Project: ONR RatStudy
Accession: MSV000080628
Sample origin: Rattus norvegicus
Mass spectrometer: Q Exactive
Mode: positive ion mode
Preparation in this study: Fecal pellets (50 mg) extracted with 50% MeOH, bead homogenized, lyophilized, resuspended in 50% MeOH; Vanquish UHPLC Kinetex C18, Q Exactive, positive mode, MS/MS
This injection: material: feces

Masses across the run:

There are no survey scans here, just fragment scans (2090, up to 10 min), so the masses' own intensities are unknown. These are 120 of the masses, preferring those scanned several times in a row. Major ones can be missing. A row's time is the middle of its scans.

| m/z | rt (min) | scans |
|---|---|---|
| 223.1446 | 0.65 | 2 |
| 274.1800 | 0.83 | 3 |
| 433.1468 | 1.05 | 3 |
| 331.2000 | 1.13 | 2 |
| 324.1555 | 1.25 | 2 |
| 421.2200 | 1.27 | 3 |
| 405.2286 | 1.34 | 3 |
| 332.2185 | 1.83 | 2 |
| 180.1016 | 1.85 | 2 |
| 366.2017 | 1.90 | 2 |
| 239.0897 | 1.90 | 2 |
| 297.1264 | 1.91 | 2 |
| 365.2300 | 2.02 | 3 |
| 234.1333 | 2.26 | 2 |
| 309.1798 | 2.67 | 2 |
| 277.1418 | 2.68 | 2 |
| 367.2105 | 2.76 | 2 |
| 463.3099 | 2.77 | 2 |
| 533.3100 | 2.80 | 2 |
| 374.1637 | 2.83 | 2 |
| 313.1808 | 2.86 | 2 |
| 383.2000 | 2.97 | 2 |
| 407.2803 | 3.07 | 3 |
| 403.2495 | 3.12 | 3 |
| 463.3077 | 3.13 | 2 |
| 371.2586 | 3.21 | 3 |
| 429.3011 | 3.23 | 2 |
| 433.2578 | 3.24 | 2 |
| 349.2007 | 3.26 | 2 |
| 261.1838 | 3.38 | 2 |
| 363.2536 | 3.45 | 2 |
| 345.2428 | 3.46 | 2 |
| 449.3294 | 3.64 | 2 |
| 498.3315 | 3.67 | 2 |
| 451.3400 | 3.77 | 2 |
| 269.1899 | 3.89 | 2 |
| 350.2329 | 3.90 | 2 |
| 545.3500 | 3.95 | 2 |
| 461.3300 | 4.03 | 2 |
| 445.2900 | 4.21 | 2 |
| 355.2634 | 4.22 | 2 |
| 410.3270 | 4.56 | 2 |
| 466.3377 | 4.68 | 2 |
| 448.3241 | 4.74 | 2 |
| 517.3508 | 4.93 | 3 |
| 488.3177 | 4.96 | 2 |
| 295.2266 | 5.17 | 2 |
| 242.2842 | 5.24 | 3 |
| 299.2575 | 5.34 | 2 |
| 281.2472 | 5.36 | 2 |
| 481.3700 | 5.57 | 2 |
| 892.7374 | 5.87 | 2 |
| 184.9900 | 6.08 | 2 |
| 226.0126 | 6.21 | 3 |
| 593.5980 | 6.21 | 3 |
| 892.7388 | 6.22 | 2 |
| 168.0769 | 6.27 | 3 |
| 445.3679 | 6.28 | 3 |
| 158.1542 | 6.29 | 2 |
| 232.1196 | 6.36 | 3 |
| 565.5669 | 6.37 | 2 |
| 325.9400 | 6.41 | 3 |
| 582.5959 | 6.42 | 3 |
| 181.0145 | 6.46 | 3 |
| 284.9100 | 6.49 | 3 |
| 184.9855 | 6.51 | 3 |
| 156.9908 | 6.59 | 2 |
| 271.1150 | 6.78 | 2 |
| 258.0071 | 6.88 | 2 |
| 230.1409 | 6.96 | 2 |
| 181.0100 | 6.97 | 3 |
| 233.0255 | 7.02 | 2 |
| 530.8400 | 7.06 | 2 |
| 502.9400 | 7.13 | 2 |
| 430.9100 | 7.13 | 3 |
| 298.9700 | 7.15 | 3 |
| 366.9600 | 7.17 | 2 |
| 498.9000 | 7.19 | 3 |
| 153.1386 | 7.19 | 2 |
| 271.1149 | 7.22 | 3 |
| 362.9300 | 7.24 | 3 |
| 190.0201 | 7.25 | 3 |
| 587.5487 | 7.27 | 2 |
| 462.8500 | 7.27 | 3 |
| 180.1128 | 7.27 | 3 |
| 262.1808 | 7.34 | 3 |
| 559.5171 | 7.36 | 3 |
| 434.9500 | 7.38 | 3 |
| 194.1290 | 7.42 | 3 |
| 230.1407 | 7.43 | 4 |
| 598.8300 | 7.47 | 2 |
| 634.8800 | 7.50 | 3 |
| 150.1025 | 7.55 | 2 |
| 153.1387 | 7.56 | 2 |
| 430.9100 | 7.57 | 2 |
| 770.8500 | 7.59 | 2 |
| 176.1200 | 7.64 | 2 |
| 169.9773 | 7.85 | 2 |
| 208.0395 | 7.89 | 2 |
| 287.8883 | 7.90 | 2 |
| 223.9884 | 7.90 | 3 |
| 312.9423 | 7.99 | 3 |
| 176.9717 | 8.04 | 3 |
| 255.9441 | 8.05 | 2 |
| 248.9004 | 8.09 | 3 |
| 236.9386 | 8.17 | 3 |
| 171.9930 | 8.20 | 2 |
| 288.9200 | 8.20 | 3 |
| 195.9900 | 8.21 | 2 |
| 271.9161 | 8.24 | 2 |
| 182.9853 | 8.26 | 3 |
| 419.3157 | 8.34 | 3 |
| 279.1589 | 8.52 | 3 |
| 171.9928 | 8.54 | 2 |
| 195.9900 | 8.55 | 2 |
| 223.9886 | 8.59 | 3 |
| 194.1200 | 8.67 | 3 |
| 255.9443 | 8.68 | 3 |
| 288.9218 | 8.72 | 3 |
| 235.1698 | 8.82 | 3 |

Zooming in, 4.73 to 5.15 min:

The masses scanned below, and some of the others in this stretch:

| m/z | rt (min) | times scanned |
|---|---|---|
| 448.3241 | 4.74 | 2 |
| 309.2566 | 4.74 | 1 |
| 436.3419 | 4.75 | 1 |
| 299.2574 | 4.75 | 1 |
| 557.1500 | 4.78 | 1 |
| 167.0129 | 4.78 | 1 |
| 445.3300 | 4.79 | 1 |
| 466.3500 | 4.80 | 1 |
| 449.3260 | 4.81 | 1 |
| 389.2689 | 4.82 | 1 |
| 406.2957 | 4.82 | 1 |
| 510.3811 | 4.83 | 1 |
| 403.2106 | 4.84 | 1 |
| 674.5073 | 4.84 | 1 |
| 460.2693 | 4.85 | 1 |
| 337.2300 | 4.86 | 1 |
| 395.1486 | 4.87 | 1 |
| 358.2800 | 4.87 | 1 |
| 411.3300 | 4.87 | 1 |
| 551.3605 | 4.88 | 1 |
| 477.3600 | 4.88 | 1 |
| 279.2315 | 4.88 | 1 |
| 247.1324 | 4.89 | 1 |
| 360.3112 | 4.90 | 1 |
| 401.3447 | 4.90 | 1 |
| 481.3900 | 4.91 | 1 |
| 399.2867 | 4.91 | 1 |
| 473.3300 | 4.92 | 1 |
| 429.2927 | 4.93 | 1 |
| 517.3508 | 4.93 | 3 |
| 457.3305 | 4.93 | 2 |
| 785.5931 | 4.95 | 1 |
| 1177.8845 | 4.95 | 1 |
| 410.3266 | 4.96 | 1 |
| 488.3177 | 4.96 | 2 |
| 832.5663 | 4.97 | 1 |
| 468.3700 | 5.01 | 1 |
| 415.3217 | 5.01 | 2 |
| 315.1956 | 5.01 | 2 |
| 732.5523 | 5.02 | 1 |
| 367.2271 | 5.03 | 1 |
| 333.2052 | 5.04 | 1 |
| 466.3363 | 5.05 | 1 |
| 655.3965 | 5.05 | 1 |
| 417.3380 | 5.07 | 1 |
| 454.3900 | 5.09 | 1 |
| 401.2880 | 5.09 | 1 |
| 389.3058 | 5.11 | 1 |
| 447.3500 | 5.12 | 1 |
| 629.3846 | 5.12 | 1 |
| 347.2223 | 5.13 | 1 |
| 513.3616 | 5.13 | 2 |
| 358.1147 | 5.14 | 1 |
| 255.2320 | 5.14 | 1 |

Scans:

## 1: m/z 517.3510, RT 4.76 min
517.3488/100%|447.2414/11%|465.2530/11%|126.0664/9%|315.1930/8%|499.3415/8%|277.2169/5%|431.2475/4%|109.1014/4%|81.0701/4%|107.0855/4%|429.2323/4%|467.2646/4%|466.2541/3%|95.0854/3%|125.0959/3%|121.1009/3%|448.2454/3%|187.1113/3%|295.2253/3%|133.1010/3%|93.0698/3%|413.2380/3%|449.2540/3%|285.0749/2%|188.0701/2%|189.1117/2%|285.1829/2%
Likely formula C29H50O6 ([M+Na]+, ion C29H50NaO6+). A better scan would help confirm this.
Structure candidates for C29H50O6 [M+Na]+, most likely first: 28-homobrassinolide, CCC(C(C)C)C(O)C(O)C(C)C1CCC2C3COC(=O)C4CC(O)C(O)CC4(C)C3CCC12C: 0.08; CC(C(O)C(O)C(C)C(C)(C)C)C1CCC2C3COC(=O)C4CC(O)C(O)CC4(C)C3CCC12C: 0.03; other: 0.89
Peaks: 81.0701: C6H9+; 93.0698: C7H9+; 95.0854: C7H11+; 107.0855: C8H11+; 109.1014: C8H13+; 125.0959: C8H13O+; 133.1010: C10H13+; 187.1113: C13H15O+; 189.1117: C9H17O4+; 277.2169: C18H29O2+; 285.1829: C17H26NaO2+; 315.1930: C18H28NaO3+; 499.3415: C29H48NaO5+; 517.3488: precursor

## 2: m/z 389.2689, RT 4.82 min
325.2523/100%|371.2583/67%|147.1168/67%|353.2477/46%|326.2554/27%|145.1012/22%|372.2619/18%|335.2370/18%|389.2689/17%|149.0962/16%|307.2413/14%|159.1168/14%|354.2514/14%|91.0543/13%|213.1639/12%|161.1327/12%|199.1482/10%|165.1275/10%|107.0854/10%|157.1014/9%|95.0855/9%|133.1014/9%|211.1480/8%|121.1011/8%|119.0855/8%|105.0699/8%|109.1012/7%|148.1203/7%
Composition C24H37O4+; not identified further. Likely class: Steroids and steroid derivatives.
Peaks: 91.0543: C7H7+; 95.0855: C7H11+; 105.0699: C8H9+; 107.0854: C8H11+; 109.1012: C8H13+; 119.0855: C9H11+; 133.1014: C10H13+; 145.1012: C11H13+; 147.1168: C11H15+; 149.0962: C10H13O+; 157.1014: C12H13+; 159.1168: C12H15+; 161.1327: C12H17+; 165.1275: C11H17O+; 199.1482: C15H19+; 211.1480: C16H19+; 213.1639: C16H21+; 307.2413: C23H31+; 325.2523: C23H33O+; 335.2370: C24H31O+; 353.2477: C24H33O2+; 371.2583: C24H35O3+; 389.2689: precursor

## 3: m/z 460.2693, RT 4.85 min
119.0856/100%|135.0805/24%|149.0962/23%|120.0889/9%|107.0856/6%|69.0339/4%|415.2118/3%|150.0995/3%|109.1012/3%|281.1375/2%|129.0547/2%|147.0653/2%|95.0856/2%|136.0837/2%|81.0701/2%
Likely formula C26H34O6 ([M+NH4]+, ion C26H38NO6+). A better scan would help confirm this.
Peaks: 107.0856: C8H11+; 119.0856: C9H11+; 135.0805: C9H11O+; 149.0962: C10H13O+

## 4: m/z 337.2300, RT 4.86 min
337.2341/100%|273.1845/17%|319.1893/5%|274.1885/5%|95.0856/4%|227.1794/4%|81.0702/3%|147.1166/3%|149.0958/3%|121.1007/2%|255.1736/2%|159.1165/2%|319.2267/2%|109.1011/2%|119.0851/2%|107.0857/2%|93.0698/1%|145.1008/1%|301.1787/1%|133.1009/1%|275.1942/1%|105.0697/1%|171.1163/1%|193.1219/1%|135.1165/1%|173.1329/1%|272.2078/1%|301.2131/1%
By mass alone: 173.1329 C13H17+, 159.1165 C12H15+, 147.1166 C11H15+, 145.1008 C11H13+, 135.1165 C10H15+, 133.1009 C10H13+, 119.0851 C9H11+, 109.1011 C8H13+, 107.0857 C8H11+, 105.0697 C8H9+, 95.0856 C7H11+, 93.0698 C7H9+, 81.0702 C6H9+.

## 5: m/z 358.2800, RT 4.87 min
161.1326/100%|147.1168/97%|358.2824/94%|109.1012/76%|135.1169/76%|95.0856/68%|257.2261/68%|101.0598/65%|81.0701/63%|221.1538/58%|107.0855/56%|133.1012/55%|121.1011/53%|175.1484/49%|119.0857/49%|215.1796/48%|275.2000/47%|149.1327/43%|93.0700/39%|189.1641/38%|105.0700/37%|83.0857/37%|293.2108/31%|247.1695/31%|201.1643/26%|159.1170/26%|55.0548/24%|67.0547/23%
By mass alone: 149.1327 C11H17+, 147.1168 C11H15+, 135.1169 C10H15+, 133.1012 C10H13+, 119.0857 C9H11+, 109.1012 C8H13+, 107.0855 C8H11+, 105.0700 C8H9+, 95.0856 C7H11+, 93.0700 C7H9+, 83.0857 C6H11+, 81.0701 C6H9+, 67.0547 C5H7+, 55.0548 C4H7+.

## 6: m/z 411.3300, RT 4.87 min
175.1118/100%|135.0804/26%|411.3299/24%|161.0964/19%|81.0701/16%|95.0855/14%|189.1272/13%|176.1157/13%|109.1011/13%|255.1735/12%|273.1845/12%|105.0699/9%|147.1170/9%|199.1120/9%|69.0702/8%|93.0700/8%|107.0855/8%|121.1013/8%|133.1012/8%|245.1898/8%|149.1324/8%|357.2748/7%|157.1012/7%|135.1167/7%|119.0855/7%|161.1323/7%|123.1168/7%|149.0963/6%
By mass alone: 161.1323 C12H17+, 157.1012 C12H13+, 149.1324 C11H17+, 147.1170 C11H15+, 135.1167 C10H15+, 133.1012 C10H13+, 123.1168 C9H15+, 119.0855 C9H11+, 109.1011 C8H13+, 107.0855 C8H11+, 105.0699 C8H9+, 95.0855 C7H11+, 93.0700 C7H9+, 81.0701 C6H9+, 69.0702 C5H9+.

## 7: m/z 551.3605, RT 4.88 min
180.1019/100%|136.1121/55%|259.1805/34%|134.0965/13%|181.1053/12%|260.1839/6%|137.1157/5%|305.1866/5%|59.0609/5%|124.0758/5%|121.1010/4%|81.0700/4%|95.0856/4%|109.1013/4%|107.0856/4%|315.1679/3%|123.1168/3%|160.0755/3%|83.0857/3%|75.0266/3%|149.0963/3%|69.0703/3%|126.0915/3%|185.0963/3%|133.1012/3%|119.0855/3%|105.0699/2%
By mass alone: 136.1121 C9H14N+, 134.0965 C9H12N+.

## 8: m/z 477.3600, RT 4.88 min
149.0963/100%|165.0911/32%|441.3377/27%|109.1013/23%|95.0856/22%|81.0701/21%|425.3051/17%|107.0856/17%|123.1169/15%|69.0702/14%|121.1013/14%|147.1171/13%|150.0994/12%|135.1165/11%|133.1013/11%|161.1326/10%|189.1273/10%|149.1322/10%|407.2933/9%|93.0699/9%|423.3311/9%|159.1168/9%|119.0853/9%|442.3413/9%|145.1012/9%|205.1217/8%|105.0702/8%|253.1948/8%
Tentative composition C29H49O5+. This ion alone may not settle the call.
Peaks: 69.0702: C5H9+; 81.0701: C6H9+; 93.0699: C7H9+; 95.0856: C7H11+; 105.0702: C8H9+; 107.0856: C8H11+; 109.1013: C8H13+; 119.0853: C9H11+; 123.1169: C9H15+; 133.1013: C10H13+; 135.1165: C10H15+; 145.1012: C11H13+; 147.1171: C11H15+; 149.0963: C10H13O+; 149.1322: C11H17+; 159.1168: C12H15+; 161.1326: C12H17+; 165.0911: C10H13O2+; 189.1273: C13H17O+; 205.1217: C13H17O2+; 253.1948: C19H25+; 407.2933: C28H39O2+; 425.3051: C28H41O3+; 441.3377: C29H45O3+

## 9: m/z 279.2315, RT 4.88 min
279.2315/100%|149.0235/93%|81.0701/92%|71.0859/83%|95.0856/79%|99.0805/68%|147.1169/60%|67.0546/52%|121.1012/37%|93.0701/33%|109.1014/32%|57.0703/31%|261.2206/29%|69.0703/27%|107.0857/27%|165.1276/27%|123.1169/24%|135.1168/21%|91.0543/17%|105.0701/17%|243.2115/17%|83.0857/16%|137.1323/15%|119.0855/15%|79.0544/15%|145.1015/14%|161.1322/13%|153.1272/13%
Composition C18H31O2+; not identified further.
Peaks: 57.0703: C4H9+; 67.0546: C5H7+; 69.0703: C5H9+; 71.0859: C5H11+; 79.0544: C6H7+; 81.0701: C6H9+; 83.0857: C6H11+; 91.0543: C7H7+; 93.0701: C7H9+; 95.0856: C7H11+; 99.0805: C6H11O+; 105.0701: C8H9+; 107.0857: C8H11+; 109.1014: C8H13+; 119.0855: C9H11+; 123.1169: C9H15+; 135.1168: C10H15+; 137.1323: C10H17+; 145.1015: C11H13+; 147.1169: C11H15+; 153.1272: C10H17O+; 161.1322: C12H17+; 165.1276: C11H17O+; 243.2115: C18H27+; 261.2206: C18H29O+; 279.2315: precursor

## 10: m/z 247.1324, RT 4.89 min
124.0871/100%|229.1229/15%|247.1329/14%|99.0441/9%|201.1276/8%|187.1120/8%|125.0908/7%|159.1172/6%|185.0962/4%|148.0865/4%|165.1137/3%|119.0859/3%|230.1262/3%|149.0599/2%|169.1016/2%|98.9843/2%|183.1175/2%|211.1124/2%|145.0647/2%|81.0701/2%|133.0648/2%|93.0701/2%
Composition C15H19O3+; not identified further. A better scan would help confirm this.

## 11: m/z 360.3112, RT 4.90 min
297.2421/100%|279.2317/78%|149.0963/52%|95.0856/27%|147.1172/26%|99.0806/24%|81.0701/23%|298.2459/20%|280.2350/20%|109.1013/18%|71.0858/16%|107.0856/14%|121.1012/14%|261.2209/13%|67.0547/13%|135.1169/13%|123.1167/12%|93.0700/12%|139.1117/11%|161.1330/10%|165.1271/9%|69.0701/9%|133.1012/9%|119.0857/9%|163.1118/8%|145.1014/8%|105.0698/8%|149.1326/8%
Likely formula C20H38O4 ([M+NH4]+, ion C20H42NO4+). Likely class: Fatty Acyls.
Peaks: 67.0547: C5H7+; 69.0701: C5H9+; 71.0858: C5H11+; 81.0701: C6H9+; 93.0700: C7H9+; 95.0856: C7H11+; 99.0806: C6H11O+; 105.0698: C8H9+; 107.0856: C8H11+; 109.1013: C8H13+; 119.0857: C9H11+; 123.1167: C9H15+; 133.1012: C10H13+; 135.1169: C10H15+; 139.1117: C9H15O+; 145.1014: C11H13+; 147.1172: C11H15+; 149.0963: C10H13O+; 149.1326: C11H17+; 161.1330: C12H17+; 163.1118: C11H15O+; 165.1271: C11H17O+; 261.2209: C18H29O+; 279.2317: C18H31O2+; 297.2421: C18H33O3+

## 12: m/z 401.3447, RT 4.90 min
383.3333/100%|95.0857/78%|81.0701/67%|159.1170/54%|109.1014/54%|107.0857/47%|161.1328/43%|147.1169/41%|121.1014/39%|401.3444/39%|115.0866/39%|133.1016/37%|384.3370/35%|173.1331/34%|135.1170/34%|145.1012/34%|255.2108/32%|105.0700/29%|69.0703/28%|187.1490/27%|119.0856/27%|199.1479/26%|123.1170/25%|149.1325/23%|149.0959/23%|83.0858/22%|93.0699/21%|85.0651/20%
Likely formula C27H44O2 ([M+H]+, ion C27H45O2+). Likely class: Steroids and steroid derivatives. A better scan would help confirm this.
Peaks: 69.0703: C5H9+; 81.0701: C6H9+; 83.0858: C6H11+; 85.0651: C5H9O+; 93.0699: C7H9+; 95.0857: C7H11+; 105.0700: C8H9+; 107.0857: C8H11+; 109.1014: C8H13+; 119.0856: C9H11+; 123.1170: C9H15+; 133.1016: C10H13+; 135.1170: C10H15+; 145.1012: C11H13+; 147.1169: C11H15+; 149.0959: C10H13O+; 149.1325: C11H17+; 159.1170: C12H15+; 161.1328: C12H17+; 173.1331: C13H17+; 187.1490: C14H19+; 199.1479: C15H19+; 255.2108: C19H27+; 383.3333: C27H43O+; 401.3444: precursor

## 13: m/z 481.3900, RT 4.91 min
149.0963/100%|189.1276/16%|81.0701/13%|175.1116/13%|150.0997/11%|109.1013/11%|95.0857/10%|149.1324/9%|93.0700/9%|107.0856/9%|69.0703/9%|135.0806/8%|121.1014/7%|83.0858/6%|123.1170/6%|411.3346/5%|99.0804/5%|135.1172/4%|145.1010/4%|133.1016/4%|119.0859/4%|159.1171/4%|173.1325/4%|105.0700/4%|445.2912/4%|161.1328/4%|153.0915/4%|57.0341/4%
Tentative composition C29H53O5+. This ion alone may not settle the call.
Peaks: 69.0703: C5H9+; 81.0701: C6H9+; 83.0858: C6H11+; 93.0700: C7H9+; 95.0857: C7H11+; 99.0804: C6H11O+; 107.0856: C8H11+; 109.1013: C8H13+; 119.0859: C9H11+; 123.1170: C9H15+; 133.1016: C10H13+; 135.0806: C9H11O+; 135.1172: C10H15+; 145.1010: C11H13+; 149.0963: C10H13O+; 149.1324: C11H17+; 159.1171: C12H15+; 173.1325: C13H17+; 175.1116: C12H15O+; 189.1276: C13H17O+

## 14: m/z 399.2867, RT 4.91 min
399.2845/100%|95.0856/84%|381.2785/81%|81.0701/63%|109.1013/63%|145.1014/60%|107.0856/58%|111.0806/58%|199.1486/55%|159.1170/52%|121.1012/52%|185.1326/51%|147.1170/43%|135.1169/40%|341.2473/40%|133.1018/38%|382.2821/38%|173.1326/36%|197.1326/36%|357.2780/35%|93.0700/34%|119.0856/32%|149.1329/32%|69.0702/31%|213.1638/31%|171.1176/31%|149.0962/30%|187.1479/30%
Neutral losses: H2O to 381.2785, C2H2O to 357.2780. Ranked ion formulas (unconfirmed): C26H39O3+ 0.60; C24H40NaO3+ 0.36. If C26H39O3+: fragments: 381.2785 C26H37O2+, 357.2780 C24H37O2+, 341.2473 C23H33O2+, 213.1638 C16H21+, 199.1486 C15H19+, 197.1326 C15H17+, 187.1479 C14H19+, 185.1326 C14H17+, 173.1326 C13H17+, 171.1176 C13H15+, 159.1170 C12H15+, 149.1329 C11H17+, 149.0962 C10H13O+, 147.1170 C11H15+, 145.1014 C11H13+, 135.1169 C10H15+, 133.1018 C10H13+, 119.0856 C9H11+, 111.0806 C7H11O+, 109.1013 C8H13+, 107.0856 C8H11+, 95.0856 C7H11+, 93.0700 C7H9+, 81.0701 C6H9+, 69.0702 C5H9+. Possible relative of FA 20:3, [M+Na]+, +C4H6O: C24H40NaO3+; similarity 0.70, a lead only.

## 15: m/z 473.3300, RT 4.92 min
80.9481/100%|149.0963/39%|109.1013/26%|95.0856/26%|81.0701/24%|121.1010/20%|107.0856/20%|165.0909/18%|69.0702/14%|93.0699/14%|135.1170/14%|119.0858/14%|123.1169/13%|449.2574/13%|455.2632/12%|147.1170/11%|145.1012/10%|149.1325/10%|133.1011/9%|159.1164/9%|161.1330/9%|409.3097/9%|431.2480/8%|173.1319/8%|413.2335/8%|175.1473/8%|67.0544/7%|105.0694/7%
Likely formula C29H44O5 ([M+H]+, ion C29H45O5+). A better scan would help confirm this.
Peaks: 67.0544: C5H7+; 69.0702: C5H9+; 81.0701: C6H9+; 93.0699: C7H9+; 95.0856: C7H11+; 105.0694: C8H9+; 107.0856: C8H11+; 109.1013: C8H13+; 119.0858: C9H11+; 123.1169: C9H15+; 133.1011: C10H13+; 135.1170: C10H15+; 145.1012: C11H13+; 147.1170: C11H15+; 149.0963: C10H13O+; 149.1325: C11H17+; 159.1164: C12H15+; 161.1330: C12H17+; 165.0909: C10H13O2+; 173.1319: C13H17+; 175.1473: C13H19+; 409.3097: C28H41O2+

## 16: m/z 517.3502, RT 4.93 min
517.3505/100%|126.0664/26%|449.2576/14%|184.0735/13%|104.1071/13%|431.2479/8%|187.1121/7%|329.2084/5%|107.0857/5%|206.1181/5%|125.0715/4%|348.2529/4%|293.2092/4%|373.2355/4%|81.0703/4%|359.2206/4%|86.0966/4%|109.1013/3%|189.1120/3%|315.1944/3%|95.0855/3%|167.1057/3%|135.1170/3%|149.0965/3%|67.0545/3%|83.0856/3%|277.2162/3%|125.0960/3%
By mass alone: 135.1170 C10H15+, 125.0715 C6H9N2O+, 109.1013 C8H13+, 107.0857 C8H11+, 104.1071 C5H14NO+, 95.0855 C7H11+, 86.0966 C5H12N+, 83.0856 C6H11+, 81.0703 C6H9+, 67.0545 C5H7+. Commonly read as 104.1071 (choline), though other structures fit.

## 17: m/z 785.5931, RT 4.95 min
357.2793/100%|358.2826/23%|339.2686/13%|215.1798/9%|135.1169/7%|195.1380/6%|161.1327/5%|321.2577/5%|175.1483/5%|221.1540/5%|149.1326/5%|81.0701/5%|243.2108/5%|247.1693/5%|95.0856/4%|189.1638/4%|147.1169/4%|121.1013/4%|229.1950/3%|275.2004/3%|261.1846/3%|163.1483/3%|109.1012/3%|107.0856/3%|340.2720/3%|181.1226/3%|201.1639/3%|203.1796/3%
Composition C48H81O8+; not identified further. Likely class: Steroids and steroid derivatives.
Peaks: 81.0701: C6H9+; 95.0856: C7H11+; 135.1169: C10H15+; 147.1169: C11H15+; 149.1326: C11H17+; 161.1327: C12H17+; 175.1483: C13H19+; 189.1638: C14H21+; 195.1380: C12H19O2+; 215.1798: C16H23+; 221.1540: C14H21O2+; 243.2108: C18H27+; 247.1693: C16H23O2+; 321.2577: C24H33+; 339.2686: C24H35O+; 357.2793: C24H37O2+

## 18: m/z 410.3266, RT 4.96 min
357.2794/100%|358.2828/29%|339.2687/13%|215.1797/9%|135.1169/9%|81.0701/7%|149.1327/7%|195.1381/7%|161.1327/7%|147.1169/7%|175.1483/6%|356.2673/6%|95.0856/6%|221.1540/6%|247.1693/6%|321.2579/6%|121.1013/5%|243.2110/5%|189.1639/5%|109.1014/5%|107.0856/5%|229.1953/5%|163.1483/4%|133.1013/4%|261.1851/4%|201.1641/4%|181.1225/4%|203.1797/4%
Putatively Deoxycholic acid (C24H40O4, [M+NH4]+): CC(CCC(=O)O)C1CCC2C3CCC4CC(O)CCC4(C)C3CC(O)C12C The isomer ChenoDeoxyCholic acid (CC(CCC(=O)O)C1CCC2C3C(O)CC4CC(O)CCC4(C)C3CCC12C) fits about as well. (Lipids and lipid-like molecules > Steroids and steroid derivatives).
Peaks: 81.0701: C6H9+; 95.0856: C7H11+; 107.0856: C8H11+; 109.1014: C8H13+; 133.1013: C10H13+; 135.1169: C10H15+; 147.1169: C11H15+; 149.1327: C11H17+; 161.1327: C12H17+; 163.1483: C12H19+; 175.1483: C13H19+; 181.1225: C11H17O2+; 189.1639: C14H21+; 195.1381: C12H19O2+; 201.1641: C15H21+; 215.1797: C16H23+; 221.1540: C14H21O2+; 321.2579: C24H33+; 339.2687: C24H35O+; 357.2794: C24H37O2+

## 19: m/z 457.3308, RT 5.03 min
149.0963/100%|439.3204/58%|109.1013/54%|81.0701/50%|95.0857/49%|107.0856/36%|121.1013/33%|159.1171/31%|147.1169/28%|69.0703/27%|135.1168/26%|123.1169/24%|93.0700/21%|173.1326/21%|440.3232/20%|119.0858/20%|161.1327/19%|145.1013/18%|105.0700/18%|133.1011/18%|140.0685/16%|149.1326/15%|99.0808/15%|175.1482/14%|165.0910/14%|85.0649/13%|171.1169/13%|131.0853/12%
Tentative composition C29H45O4+.
Peaks: 69.0703: C5H9+; 81.0701: C6H9+; 85.0649: C5H9O+; 93.0700: C7H9+; 95.0857: C7H11+; 99.0808: C6H11O+; 105.0700: C8H9+; 107.0856: C8H11+; 109.1013: C8H13+; 119.0858: C9H11+; 123.1169: C9H15+; 131.0853: C10H11+; 133.1011: C10H13+; 135.1168: C10H15+; 145.1013: C11H13+; 147.1169: C11H15+; 149.0963: C10H13O+; 149.1326: C11H17+; 159.1171: C12H15+; 161.1327: C12H17+; 165.0910: C10H13O2+; 171.1169: C13H15+; 173.1326: C13H17+; 175.1482: C13H19+; 439.3204: C29H43O3+

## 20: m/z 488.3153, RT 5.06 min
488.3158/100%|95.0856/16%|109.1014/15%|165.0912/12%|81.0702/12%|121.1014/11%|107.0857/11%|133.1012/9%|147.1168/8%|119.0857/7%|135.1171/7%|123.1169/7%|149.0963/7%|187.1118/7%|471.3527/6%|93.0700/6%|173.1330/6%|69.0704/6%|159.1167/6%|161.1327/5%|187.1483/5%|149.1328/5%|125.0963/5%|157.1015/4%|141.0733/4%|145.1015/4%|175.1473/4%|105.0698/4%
By mass alone: 173.1330 C13H17+, 161.1327 C12H17+, 159.1167 C12H15+, 157.1015 C12H13+, 149.1328 C11H17+, 147.1168 C11H15+, 145.1015 C11H13+, 135.1171 C10H15+, 133.1012 C10H13+, 123.1169 C9H15+, 119.0857 C9H11+, 109.1014 C8H13+, 107.0857 C8H11+, 105.0698 C8H9+, 95.0856 C7H11+, 93.0700 C7H9+, 81.0702 C6H9+, 69.0704 C5H9+. Ranked ion formulas (unconfirmed): C32H42NO3+ 0.32.

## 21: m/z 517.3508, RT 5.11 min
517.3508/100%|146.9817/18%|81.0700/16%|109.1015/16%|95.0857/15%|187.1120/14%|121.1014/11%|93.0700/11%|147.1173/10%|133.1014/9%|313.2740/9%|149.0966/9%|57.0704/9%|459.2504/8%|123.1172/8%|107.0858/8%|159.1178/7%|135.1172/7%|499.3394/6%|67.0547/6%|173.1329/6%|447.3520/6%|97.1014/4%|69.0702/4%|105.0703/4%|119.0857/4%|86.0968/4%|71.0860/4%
Neutral losses: H2O to 499.3394. By mass alone: 173.1329 C13H17+, 159.1178 C12H15+, 147.1173 C11H15+, 135.1172 C10H15+, 133.1014 C10H13+, 123.1172 C9H15+, 119.0857 C9H11+, 109.1015 C8H13+, 107.0858 C8H11+, 105.0703 C8H9+, 97.1014 C7H13+, 95.0857 C7H11+, 93.0700 C7H9+, 86.0968 C5H12N+, 81.0700 C6H9+, 71.0860 C5H11+, 69.0702 C5H9+, 67.0547 C5H7+, 57.0704 C4H9+. Commonly read as 86.0968 (leucine or isoleucine immonium), though other structures fit.

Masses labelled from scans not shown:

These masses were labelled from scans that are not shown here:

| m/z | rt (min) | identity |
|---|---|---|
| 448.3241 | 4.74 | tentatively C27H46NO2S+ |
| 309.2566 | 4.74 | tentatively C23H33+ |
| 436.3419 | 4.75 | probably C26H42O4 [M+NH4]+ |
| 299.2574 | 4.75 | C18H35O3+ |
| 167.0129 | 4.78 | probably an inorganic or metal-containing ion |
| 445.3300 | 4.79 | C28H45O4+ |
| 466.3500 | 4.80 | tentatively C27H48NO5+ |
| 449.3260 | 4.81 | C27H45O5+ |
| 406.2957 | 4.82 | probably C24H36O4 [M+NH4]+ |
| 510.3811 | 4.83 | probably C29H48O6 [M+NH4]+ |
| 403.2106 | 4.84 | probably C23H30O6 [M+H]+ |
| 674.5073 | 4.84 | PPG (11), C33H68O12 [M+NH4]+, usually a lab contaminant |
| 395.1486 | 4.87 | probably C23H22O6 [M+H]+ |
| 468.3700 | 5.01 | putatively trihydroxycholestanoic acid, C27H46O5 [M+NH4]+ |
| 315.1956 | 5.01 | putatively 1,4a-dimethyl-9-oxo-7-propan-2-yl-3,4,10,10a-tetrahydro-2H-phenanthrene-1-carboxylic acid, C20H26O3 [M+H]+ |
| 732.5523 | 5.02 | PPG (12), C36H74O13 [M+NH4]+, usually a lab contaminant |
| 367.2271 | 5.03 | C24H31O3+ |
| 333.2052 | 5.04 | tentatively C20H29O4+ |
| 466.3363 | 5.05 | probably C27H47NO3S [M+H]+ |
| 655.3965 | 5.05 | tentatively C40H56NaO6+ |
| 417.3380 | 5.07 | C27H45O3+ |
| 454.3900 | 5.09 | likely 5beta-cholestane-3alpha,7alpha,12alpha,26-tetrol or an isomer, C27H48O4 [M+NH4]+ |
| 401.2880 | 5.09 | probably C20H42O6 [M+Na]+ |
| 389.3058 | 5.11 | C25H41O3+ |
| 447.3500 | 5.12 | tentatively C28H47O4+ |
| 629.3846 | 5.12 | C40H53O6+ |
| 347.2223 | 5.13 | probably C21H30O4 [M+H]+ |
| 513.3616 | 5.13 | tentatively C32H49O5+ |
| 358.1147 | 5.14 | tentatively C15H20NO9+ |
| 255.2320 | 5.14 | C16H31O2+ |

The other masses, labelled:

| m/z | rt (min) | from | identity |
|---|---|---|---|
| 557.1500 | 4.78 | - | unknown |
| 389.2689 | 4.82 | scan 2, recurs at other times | C24H37O4+ (perhaps background, or a peak's tail) |
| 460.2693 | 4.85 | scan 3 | probably C26H34O6 [M+NH4]+ |
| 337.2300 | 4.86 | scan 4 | unknown |
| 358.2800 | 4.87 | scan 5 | unknown |
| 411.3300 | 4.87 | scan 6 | unknown |
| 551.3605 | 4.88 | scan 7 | unknown |
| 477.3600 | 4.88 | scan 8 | tentatively C29H49O5+ |
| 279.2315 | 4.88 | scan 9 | C18H31O2+ |
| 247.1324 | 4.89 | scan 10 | probably C15H19O3+ |
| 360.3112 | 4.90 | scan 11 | probably C20H38O4 [M+NH4]+ |
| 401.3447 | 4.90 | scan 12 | probably C27H44O2 [M+H]+ |
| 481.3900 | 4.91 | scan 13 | tentatively C29H53O5+ |
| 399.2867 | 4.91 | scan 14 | unknown |
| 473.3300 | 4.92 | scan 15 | probably C29H44O5 [M+H]+ |
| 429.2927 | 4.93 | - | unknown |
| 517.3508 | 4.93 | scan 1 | probably C29H50O6 [M+Na]+ |
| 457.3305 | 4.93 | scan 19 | tentatively C29H45O4+ |
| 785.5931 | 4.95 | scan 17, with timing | probably [2M+H]+ of the molecule that gives 410.3266 (putatively Deoxycholic acid or an isomer) |
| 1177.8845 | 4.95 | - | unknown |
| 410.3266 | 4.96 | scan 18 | putatively Deoxycholic acid or an isomer, C24H40O4 [M+NH4]+ |
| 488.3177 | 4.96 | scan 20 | unknown |
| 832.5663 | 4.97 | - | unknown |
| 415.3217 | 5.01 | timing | probably [M+H-2H2O]+ of the molecule that gives 468.3700 (putatively trihydroxycholestanoic acid) |

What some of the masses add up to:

- At 4.96 min, 2 masses probably come from one molecule, putatively Deoxycholic acid or an isomer (C24H40O4): 410.3266 [M+NH4]+ and 785.5931 [2M+H]+.
- At 5.01 min, 2 masses probably come from one molecule, putatively trihydroxycholestanoic acid (C27H46O5): 468.3700 [M+NH4]+ and 415.3217 [M+H-2H2O]+.